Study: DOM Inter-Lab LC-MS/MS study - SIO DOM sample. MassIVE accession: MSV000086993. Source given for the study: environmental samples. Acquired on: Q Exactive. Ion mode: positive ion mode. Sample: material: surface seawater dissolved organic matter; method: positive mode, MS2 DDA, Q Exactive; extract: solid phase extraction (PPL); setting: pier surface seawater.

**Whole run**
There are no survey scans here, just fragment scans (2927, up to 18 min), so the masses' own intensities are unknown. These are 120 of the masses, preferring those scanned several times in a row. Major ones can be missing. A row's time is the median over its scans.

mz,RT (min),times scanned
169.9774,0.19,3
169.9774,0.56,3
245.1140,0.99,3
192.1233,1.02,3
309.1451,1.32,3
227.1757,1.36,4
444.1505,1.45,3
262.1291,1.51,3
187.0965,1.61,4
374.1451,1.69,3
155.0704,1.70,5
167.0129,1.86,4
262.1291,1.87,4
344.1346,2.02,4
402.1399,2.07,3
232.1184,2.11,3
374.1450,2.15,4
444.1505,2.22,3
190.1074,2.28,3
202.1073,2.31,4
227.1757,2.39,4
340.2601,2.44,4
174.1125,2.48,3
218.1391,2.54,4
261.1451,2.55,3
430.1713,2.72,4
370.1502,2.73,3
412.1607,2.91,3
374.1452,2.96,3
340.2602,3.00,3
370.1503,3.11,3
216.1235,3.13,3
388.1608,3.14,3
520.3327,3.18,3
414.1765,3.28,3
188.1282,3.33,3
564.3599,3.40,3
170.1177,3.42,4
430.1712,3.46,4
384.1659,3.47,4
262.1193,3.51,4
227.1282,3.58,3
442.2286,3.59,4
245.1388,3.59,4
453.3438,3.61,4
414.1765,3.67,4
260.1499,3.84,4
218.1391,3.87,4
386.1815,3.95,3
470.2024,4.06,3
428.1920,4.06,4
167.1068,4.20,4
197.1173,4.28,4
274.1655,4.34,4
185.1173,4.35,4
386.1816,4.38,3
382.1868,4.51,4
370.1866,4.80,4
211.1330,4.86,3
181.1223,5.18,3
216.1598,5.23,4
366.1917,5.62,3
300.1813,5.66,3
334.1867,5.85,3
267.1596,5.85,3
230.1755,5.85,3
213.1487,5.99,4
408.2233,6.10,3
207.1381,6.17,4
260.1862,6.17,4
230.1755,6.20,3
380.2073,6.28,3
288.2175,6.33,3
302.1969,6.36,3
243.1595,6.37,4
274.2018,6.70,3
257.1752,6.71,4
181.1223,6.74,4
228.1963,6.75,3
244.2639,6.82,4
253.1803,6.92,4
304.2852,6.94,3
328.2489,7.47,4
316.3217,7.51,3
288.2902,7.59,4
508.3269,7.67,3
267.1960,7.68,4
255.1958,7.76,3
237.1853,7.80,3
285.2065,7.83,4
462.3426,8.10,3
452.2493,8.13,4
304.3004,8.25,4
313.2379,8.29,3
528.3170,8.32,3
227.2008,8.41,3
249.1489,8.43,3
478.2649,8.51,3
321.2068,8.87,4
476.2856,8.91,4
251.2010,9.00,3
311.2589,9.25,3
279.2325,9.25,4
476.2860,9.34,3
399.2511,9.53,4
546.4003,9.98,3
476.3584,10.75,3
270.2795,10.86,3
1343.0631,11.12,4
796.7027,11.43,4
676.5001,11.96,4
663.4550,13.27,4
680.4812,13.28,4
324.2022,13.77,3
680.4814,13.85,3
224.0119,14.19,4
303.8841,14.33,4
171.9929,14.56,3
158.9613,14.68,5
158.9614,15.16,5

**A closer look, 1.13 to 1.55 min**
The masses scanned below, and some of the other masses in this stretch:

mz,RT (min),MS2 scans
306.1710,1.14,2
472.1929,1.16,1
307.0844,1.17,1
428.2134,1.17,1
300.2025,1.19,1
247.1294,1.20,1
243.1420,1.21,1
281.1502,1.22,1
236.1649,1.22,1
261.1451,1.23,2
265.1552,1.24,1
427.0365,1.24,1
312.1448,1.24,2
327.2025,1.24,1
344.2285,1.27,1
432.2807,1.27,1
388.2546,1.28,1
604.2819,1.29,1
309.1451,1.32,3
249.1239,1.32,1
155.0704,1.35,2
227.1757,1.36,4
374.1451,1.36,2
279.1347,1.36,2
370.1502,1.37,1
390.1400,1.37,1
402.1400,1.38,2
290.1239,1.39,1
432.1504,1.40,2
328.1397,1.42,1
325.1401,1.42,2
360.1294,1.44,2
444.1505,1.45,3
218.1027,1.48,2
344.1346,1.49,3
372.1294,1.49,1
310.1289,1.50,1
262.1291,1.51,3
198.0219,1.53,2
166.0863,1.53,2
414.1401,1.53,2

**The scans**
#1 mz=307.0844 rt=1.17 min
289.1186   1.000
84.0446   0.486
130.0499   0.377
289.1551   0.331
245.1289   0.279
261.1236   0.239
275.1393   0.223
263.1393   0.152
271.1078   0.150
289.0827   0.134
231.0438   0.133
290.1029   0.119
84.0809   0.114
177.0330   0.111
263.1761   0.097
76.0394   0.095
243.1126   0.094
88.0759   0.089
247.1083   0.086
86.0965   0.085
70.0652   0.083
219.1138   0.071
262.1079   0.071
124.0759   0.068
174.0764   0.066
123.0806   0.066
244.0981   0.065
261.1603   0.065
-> Mass differences fit HCl to 271.1078. Small ions: 124.0759 C7H10NO+, 88.0759 C4H10NO+, 86.0965 C5H12N+, 84.0809 C5H10N+, 84.0446 C4H6NO+, 76.0394 C2H6NO2+, 70.0652 C4H8N+. Commonly read as 84.0446 (glutamate or glutamine fragment), though other structures fit. No formula scored well. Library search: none.

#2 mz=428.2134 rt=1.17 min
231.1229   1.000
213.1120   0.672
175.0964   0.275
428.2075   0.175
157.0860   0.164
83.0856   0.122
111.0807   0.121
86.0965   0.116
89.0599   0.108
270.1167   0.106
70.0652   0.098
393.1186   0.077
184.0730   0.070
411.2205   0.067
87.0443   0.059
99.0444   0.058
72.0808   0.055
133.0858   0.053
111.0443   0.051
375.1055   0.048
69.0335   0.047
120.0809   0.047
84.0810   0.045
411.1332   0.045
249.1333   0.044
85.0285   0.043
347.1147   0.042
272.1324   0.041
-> C17H34NO11+; most likely C17H30O11 as [M+NH4]+. No structure assigned.
Peaks: 249.1333 = C11H21O6+; 231.1229 = C11H19O5+; 213.1120 = C11H17O4+; 175.0964 = C8H15O4+; 157.0860 = C8H13O3+; 133.0858 = C6H13O3+; 111.0807 = C7H11O+; 111.0443 = C6H7O2+; 99.0444 = C5H7O2+; 89.0599 = C4H9O2+; 87.0443 = C4H7O2+; 85.0285 = C4H5O2+; 83.0856 = C6H11+; 69.0335 = C4H5O+

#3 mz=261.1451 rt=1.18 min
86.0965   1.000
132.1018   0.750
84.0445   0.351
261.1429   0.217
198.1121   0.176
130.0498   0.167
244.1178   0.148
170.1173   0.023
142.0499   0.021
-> Tentatively 2-[[(4S)-4-amino-4-carboxybutanoyl]amino]hexanoic acid, CCCCC(NC(=O)CCC(N)C(=O)O)C(=O)O or a related isomer (C11H20N2O5, [M+H]+). Class: Carboxylic acids and derivatives.
Peaks: 261.1429 = precursor; 244.1178 = C11H18NO5+ loss of NH3; 198.1121 = C10H16NO3+ loss of CH5NO2; 132.1018 = C6H14NO2+; 130.0498 = C5H8NO3+; 86.0965 = C5H12N+; 84.0445 = C4H6NO+

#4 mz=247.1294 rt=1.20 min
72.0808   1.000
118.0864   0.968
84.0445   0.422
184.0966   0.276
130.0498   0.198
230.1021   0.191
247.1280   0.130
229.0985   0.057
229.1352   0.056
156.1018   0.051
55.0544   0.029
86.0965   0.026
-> Likely gamma-glutamylvaline, CC(C)C(NC(=O)CCC(N)C(=O)O)C(=O)O (C10H18N2O5, [M+H]+). Class: Carboxylic acids and derivatives.
Chance of each structure for C10H18N2O5 [M+H]+: gamma-glutamylvaline, CC(C)C(NC(=O)CCC(N)C(=O)O)C(=O)O 71%; 2-amino-5-[[(1S)-1-carboxybutyl]amino]-5-oxopentanoic acid, CCCC(NC(=O)CCC(N)C(=O)O)C(=O)O 4%; not listed 25%
Peaks: 247.1280 = precursor; 230.1021 = C10H16NO5+ loss of NH3; 184.0966 = C9H14NO3+ loss of CH5NO2; 156.1018 = C8H14NO2+ loss of C2H5NO3; 130.0498 = C5H8NO3+ (piece *C(=O)CCC(N)C(=O)O); 118.0864 = C5H12NO2+ (piece *NC(C(=O)O)C(C)C); 84.0445 = C4H6NO+; 72.0808 = C4H10N+ valine immonium

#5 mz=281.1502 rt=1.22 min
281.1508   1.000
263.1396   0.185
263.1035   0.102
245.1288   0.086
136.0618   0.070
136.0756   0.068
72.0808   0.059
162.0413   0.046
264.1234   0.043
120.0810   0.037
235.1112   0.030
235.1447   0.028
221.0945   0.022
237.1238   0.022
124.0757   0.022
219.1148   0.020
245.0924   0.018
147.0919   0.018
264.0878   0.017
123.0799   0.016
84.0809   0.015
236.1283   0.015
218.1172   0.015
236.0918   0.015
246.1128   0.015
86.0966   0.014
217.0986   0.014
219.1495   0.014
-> Best ion formula, uncertain: C14H21N2O4+.
Peaks: 281.1508 = precursor; 264.1234 = C14H18NO4+ loss of NH3; 263.1396 = C14H19N2O3+ loss of H2O; 246.1128 = C14H16NO3+ loss of H2O + NH3; 245.1288 = C14H17N2O2+ loss of 2 H2O; 237.1238 = C12H17N2O3+ loss of C2H4O; 236.1283 = C13H18NO3+ loss of CH3NO; 236.0918 = C12H14NO4+ loss of C2H7N; 235.1447 = C13H19N2O2+ loss of CH2O2; 219.1495 = C13H19N2O+ loss of CH2O3; 218.1172 = C13H16NO2+ loss of CH5NO2; 147.0919 = C9H11N2+; 136.0756 = C8H10NO+; 124.0757 = C7H10NO+; 120.0810 = C8H10N+; 86.0966 = C5H12N+; 84.0809 = C5H10N+; 72.0808 = C4H10N+

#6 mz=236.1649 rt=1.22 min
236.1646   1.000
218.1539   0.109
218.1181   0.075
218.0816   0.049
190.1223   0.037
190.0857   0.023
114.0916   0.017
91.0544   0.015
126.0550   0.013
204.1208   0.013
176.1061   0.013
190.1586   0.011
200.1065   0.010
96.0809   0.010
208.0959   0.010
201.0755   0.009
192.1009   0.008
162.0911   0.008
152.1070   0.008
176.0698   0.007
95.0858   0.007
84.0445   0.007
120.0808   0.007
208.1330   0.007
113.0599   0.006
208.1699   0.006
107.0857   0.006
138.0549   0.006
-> The ion is C14H22NO2+.
Peaks: 236.1646 = precursor; 218.1539 = C14H20NO+ loss of H2O; 208.1699 = C13H22NO+ loss of CO; 208.1330 = C12H18NO2+ loss of C2H4; 190.1586 = C13H20N+ loss of CH2O2; 190.1223 = C12H16NO+ loss of C2H6O; 162.0911 = C10H12NO+ loss of C4H10O; 152.1070 = C9H14NO+ loss of C5H8O; 138.0549 = C7H8NO2+ loss of C7H14; 126.0550 = C6H8NO2+; 120.0808 = C8H10N+; 114.0916 = C6H12NO+; 113.0599 = C6H9O2+; 107.0857 = C8H11+; 96.0809 = C6H10N+; 95.0858 = C7H11+; 91.0544 = C7H7+; 84.0445 = C4H6NO+

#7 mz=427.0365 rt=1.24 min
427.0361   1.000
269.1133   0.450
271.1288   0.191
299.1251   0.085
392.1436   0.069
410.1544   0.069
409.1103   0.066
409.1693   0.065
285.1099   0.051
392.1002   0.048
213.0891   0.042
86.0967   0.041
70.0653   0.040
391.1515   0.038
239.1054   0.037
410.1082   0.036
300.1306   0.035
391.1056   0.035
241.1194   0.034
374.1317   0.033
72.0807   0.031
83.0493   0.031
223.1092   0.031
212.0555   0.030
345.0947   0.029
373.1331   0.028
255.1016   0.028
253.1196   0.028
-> Small ions: 86.0967 C5H12N+, 83.0493 C5H7O+, 72.0807 C4H10N+, 70.0653 C4H8N+. No formula scored well. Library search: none.

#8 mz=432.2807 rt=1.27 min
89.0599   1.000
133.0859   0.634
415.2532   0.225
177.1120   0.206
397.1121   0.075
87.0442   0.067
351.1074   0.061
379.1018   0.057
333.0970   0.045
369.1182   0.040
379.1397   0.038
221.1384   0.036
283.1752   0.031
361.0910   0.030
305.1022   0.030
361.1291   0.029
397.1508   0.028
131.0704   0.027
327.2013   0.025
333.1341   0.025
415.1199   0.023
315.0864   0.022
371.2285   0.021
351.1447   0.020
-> [M+NH4]+ of C18H38O10: Nonaethylene glycol, OCCOCCOCCOCCOCCOCCOCCOCCOCCO, or an isomer much like it. Class: Organooxygen compounds.
Chance of each structure for C18H38O10 [M+NH4]+: Nonaethylene glycol, OCCOCCOCCOCCOCCOCCOCCOCCOCCO 43%; not listed 57%
Peaks: 415.2532 = C18H39O10+ loss of NH3; 177.1120 = C8H17O4+; 133.0859 = C6H13O3+; 89.0599 = C4H9O2+; 87.0442 = C4H7O2+

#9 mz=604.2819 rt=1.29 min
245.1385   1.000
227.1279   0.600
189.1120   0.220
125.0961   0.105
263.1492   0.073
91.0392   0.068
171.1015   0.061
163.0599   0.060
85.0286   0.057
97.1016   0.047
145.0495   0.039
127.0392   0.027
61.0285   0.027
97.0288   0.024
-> C24H46NO16+; most likely C24H42O16 as [M+NH4]+. No structure assigned.
Peaks: 263.1492 = C12H23O6+; 245.1385 = C12H21O5+; 227.1279 = C12H19O4+; 189.1120 = C9H17O4+; 171.1015 = C9H15O3+; 163.0599 = C6H11O5+; 125.0961 = C8H13O+; 97.1016 = C7H13+; 91.0392 = C3H7O3+; 85.0286 = C4H5O2+

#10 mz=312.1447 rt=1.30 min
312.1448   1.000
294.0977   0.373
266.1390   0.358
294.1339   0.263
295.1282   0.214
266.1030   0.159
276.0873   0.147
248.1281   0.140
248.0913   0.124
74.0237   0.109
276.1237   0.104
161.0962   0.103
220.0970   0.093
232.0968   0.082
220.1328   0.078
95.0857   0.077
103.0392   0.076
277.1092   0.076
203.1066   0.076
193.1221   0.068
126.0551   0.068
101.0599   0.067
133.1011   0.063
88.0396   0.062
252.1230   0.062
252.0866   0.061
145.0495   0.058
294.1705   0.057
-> C15H22NO6+; most likely C15H21NO6 as [M+H]+. No structure assigned.
Peaks: 312.1448 = precursor; 294.1339 = C15H20NO5+ loss of H2O; 276.1237 = C15H18NO4+ loss of 2 H2O; 266.1390 = C14H20NO4+ loss of CH2O2; 266.1030 = C13H16NO5+ loss of C2H6O; 252.1230 = C13H18NO4+ loss of C2H4O2; 252.0866 = C12H14NO5+ loss of C3H8O; 248.1281 = C14H18NO3+ loss of CH2O2 + H2O; 248.0913 = C13H14NO4+; 232.0968 = C13H14NO3+; 220.1328 = C13H18NO2+ loss of C2H4O4; 220.0970 = C12H14NO3+ loss of C3H8O3; 203.1066 = C13H15O2+; 193.1221 = C12H17O2+; 161.0962 = C11H13O+; 145.0495 = C6H9O4+; 133.1011 = C10H13+; 126.0551 = C6H8NO2+; 103.0392 = C4H7O3+; 101.0599 = C5H9O2+; 95.0857 = C7H11+; 88.0396 = C3H6NO2+; 74.0237 = C2H4NO2+

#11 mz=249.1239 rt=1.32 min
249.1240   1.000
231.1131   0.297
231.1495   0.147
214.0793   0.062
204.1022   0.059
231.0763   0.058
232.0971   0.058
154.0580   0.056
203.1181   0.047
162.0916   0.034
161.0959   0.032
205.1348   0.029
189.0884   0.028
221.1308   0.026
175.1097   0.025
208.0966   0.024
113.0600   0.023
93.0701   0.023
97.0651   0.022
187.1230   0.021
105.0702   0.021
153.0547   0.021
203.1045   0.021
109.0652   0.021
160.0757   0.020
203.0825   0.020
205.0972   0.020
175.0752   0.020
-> The ion is C13H17N2O3+.
Peaks: 249.1240 = precursor; 232.0971 = C13H14NO3+ loss of NH3; 231.1131 = C13H15N2O2+ loss of H2O; 208.0966 = C11H14NO3+ loss of C2H3N; 205.0972 = C11H13N2O2+ loss of C2H4O; 204.1022 = C12H14NO2+ loss of CH3NO; 203.1181 = C12H15N2O+ loss of CH2O2; 203.0825 = C11H11N2O2+ loss of C2H6O; 187.1230 = C12H15N2+ loss of CH2O3; 175.0752 = C11H11O2+ loss of C2H6N2O; 162.0916 = C10H12NO+ loss of C3H5NO2; 161.0959 = C11H13O+ loss of C2H4N2O2; 160.0757 = C10H10NO+ loss of C3H7NO2; 153.0547 = C8H9O3+ loss of C5H8N2; 113.0600 = C6H9O2+; 109.0652 = C7H9O+; 105.0702 = C8H9+; 97.0651 = C6H9O+; 93.0701 = C7H9+

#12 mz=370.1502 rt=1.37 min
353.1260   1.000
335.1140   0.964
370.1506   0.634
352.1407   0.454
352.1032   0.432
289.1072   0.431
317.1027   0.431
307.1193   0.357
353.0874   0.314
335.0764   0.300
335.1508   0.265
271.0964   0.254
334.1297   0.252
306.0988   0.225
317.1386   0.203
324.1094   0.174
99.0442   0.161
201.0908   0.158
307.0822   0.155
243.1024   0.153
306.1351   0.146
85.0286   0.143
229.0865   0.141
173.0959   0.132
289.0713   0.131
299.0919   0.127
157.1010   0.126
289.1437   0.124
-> The ion is C17H24NO8+.
Peaks: 370.1506 = precursor; 352.1407 = C17H22NO7+ loss of H2O; 335.1140 = C17H19O7+ loss of H2O + NH3; 334.1297 = C17H20NO6+ loss of 2 H2O; 324.1094 = C15H18NO7+ loss of C2H6O; 317.1027 = C17H17O6+ loss of 2 H2O + NH3; 307.0822 = C15H15O7+; 306.1351 = C16H20NO5+ loss of CH2O2 + H2O; 306.0988 = C15H16NO6+; 299.0919 = C17H15O5+; 289.1072 = C16H17O5+; 289.0713 = C15H13O6+; 271.0964 = C16H15O4+; 243.1024 = C15H15O3+; 229.0865 = C14H13O3+; 201.0908 = C13H13O2+; 173.0959 = C12H13O+; 157.1010 = C12H13+; 99.0442 = C5H7O2+; 85.0286 = C4H5O2+

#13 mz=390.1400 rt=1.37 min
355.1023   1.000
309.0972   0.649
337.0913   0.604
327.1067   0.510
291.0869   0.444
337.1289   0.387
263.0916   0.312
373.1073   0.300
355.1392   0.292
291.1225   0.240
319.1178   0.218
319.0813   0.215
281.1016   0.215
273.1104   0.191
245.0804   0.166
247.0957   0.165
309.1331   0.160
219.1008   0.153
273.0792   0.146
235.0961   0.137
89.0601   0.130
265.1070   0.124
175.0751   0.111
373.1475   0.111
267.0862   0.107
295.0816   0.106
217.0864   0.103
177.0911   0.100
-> C16H24NO10+; most likely C16H20O10 as [M+NH4]+. No structure assigned.
Peaks: 355.1023 = C16H19O9+ loss of H2O + NH3; 337.0913 = C16H17O8+ loss of 2 H2O + NH3; 327.1067 = C15H19O8+ loss of CH5NO2; 319.0813 = C16H15O7+; 309.0972 = C15H17O7+; 295.0816 = C14H15O7+; 291.0869 = C15H15O6+; 281.1016 = C14H17O6+; 267.0862 = C13H15O6+; 265.1070 = C14H17O5+; 263.0916 = C14H15O5+; 247.0957 = C14H15O4+; 245.0804 = C14H13O4+; 235.0961 = C13H15O4+; 219.1008 = C13H15O3+; 217.0864 = C13H13O3+; 177.0911 = C11H13O2+; 175.0751 = C11H11O2+; 89.0601 = C4H9O2+

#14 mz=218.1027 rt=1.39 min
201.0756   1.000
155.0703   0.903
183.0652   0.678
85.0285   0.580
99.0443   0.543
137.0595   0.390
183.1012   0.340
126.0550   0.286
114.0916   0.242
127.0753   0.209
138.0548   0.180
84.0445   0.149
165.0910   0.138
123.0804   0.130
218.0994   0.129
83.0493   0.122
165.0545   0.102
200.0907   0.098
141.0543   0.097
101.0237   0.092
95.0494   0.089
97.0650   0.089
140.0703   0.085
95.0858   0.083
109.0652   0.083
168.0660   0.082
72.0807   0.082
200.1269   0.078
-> The ion is C9H16NO5+.
Peaks: 201.0756 = C9H13O5+ loss of NH3; 183.0652 = C9H11O4+ loss of H2O + NH3; 168.0660 = C8H10NO3+; 165.0545 = C9H9O3+ loss of 2 H2O + NH3; 155.0703 = C8H11O3+ loss of CH5NO2; 141.0543 = C7H9O3+ loss of C2H7NO2; 137.0595 = C8H9O2+; 127.0753 = C7H11O2+ loss of C2H5NO3; 109.0652 = C7H9O+; 101.0237 = C4H5O3+; 99.0443 = C5H7O2+; 97.0650 = C6H9O+; 95.0858 = C7H11+; 95.0494 = C6H7O+; 85.0285 = C4H5O2+; 83.0493 = C5H7O+

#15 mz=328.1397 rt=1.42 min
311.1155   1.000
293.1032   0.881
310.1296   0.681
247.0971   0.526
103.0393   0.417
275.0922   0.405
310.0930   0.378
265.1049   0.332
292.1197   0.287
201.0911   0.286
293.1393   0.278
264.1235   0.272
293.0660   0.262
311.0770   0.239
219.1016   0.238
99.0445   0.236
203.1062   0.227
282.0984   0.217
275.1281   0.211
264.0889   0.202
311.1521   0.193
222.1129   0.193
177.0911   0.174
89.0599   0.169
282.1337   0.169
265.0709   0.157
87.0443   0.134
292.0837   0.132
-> The ion is C15H22NO7+.
Peaks: 310.1296 = C15H20NO6+ loss of H2O; 293.1032 = C15H17O6+ loss of H2O + NH3; 282.1337 = C14H20NO5+ loss of CH2O2; 282.0984 = C13H16NO6+ loss of C2H6O; 275.0922 = C15H15O5+ loss of 2 H2O + NH3; 265.0709 = C13H13O6+; 264.1235 = C14H18NO4+ loss of CH2O2 + H2O; 247.0971 = C14H15O4+; 222.1129 = C12H16NO3+; 219.1016 = C13H15O3+; 203.1062 = C13H15O2+; 201.0911 = C13H13O2+; 177.0911 = C11H13O2+; 103.0393 = C4H7O3+; 99.0445 = C5H7O2+; 89.0599 = C4H9O2+; 87.0443 = C4H7O2+

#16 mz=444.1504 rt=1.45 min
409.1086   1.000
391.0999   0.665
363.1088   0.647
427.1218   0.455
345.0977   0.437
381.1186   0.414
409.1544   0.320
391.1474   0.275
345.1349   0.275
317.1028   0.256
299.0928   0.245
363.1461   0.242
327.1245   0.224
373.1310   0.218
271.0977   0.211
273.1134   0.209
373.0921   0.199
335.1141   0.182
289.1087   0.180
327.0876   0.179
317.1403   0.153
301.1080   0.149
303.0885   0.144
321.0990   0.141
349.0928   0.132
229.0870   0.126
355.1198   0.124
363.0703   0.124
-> The ion is C19H26NO11+.
Peaks: 391.1474 = C16H25NO10+•; 381.1186 = C18H21O9+ loss of CH5NO2; 373.0921 = C19H17O8+; 363.1088 = C18H19O8+; 363.0703 = C17H15O9+; 349.0928 = C17H17O8+; 345.0977 = C18H17O7+; 335.1141 = C17H19O7+; 327.0876 = C18H15O6+; 317.1028 = C17H17O6+; 301.1080 = C17H17O5+; 299.0928 = C17H15O5+; 273.1134 = C16H17O4+; 271.0977 = C16H15O4+; 229.0870 = C14H13O3+

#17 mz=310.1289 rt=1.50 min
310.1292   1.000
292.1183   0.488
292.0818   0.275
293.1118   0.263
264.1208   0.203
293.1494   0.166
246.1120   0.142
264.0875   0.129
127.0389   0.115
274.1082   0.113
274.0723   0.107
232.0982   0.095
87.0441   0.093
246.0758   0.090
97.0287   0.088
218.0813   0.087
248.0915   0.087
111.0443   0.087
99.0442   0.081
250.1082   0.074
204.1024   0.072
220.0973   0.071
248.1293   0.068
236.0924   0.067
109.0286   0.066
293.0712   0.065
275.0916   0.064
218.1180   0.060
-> C15H20NO6+; most likely C15H19NO6 as [M+H]+. No structure assigned.
Peaks: 310.1292 = precursor; 292.1183 = C15H18NO5+ loss of H2O; 275.0916 = C15H15O5+ loss of H2O + NH3; 274.1082 = C15H16NO4+ loss of 2 H2O; 264.0875 = C13H14NO5+ loss of C2H6O; 250.1082 = C13H16NO4+ loss of C2H4O2; 248.1293 = C14H18NO3+ loss of CH2O3; 248.0915 = C13H14NO4+ loss of C2H6O2; 246.1120 = C14H16NO3+ loss of CH2O2 + H2O; 246.0758 = C13H12NO4+; 236.0924 = C12H14NO4+ loss of C3H6O2; 220.0973 = C12H14NO3+ loss of C3H6O3; 218.1180 = C13H16NO2+ loss of C2H4O4; 218.0813 = C12H12NO3+ loss of C3H8O3; 204.1024 = C12H14NO2+; 127.0389 = C6H7O3+; 111.0443 = C6H7O2+; 109.0286 = C6H5O2+; 99.0442 = C5H7O2+; 97.0287 = C5H5O2+; 87.0441 = C4H7O2+

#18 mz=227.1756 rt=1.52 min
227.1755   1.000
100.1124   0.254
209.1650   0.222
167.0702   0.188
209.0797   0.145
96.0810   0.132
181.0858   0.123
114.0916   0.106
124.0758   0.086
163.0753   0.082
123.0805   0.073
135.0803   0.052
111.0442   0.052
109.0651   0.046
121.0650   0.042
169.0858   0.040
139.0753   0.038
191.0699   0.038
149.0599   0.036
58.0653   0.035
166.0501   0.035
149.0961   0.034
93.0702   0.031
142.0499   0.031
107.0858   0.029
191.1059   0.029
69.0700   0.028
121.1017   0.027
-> Best ion formula, uncertain: C12H23N2O2+.
Peaks: 227.1755 = precursor; 209.1650 = C12H21N2O+ loss of H2O; 149.0961 = C10H13O+; 139.0753 = C8H11O2+ loss of C4H12N2; 135.0803 = C9H11O+; 124.0758 = C7H10NO+; 121.0650 = C8H9O+; 114.0916 = C6H12NO+; 111.0442 = C6H7O2+; 109.0651 = C7H9O+; 107.0858 = C8H11+; 100.1124 = C6H14N+; 96.0810 = C6H10N+; 93.0702 = C7H9+; 69.0700 = C5H9+; 58.0653 = C3H8N+

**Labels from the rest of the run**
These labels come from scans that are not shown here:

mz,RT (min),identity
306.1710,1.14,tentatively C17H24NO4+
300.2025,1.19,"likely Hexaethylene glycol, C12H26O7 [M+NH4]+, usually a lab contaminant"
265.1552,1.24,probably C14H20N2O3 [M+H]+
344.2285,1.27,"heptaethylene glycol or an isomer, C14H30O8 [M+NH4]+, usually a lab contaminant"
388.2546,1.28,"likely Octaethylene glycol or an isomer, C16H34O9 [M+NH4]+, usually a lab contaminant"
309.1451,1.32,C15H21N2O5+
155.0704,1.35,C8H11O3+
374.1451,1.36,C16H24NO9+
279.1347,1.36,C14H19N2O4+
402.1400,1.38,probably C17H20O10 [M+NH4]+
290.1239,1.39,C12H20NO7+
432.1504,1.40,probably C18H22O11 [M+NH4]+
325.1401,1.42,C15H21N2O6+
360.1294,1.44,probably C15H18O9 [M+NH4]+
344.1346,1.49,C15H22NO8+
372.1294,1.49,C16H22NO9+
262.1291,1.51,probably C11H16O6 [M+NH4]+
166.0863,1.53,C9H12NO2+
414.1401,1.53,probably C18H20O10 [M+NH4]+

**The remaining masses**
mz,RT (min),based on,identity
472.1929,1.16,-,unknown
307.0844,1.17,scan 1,unknown
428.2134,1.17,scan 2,probably C17H30O11 [M+NH4]+
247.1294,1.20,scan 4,"likely gamma-glutamylvaline, C10H18N2O5 [M+H]+"
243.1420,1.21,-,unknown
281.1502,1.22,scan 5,tentatively C14H21N2O4+
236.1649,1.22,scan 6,C14H22NO2+
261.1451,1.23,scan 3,"tentatively 2-[[(4S)-4-amino-4-carboxybutanoyl]amino]hexanoic acid or an isomer, C11H20N2O5 [M+H]+"
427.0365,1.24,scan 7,unknown
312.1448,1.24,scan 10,probably C15H21NO6 [M+H]+
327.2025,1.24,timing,"probably [M+H]+ of the molecule that gives 344.2285 (heptaethylene glycol or an isomer), usually a lab contaminant"
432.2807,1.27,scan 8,"Nonaethylene glycol or an isomer, C18H38O10 [M+NH4]+, usually a lab contaminant"
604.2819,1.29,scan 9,probably C24H42O16 [M+NH4]+
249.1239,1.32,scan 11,C13H17N2O3+
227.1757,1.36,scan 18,tentatively C12H23N2O2+
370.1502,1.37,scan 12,C17H24NO8+
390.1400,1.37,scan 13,probably C16H20O10 [M+NH4]+
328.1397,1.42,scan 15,C15H22NO7+
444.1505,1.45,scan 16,C19H26NO11+
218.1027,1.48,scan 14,C9H16NO5+
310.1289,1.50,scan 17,probably C15H19NO6 [M+H]+
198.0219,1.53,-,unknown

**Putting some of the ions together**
- At 1.27 min, 2 masses probably come from one molecule, heptaethylene glycol or an isomer (C14H30O8), usually a lab contaminant: 344.2285 [M+NH4]+ and 327.2025 [M+H]+.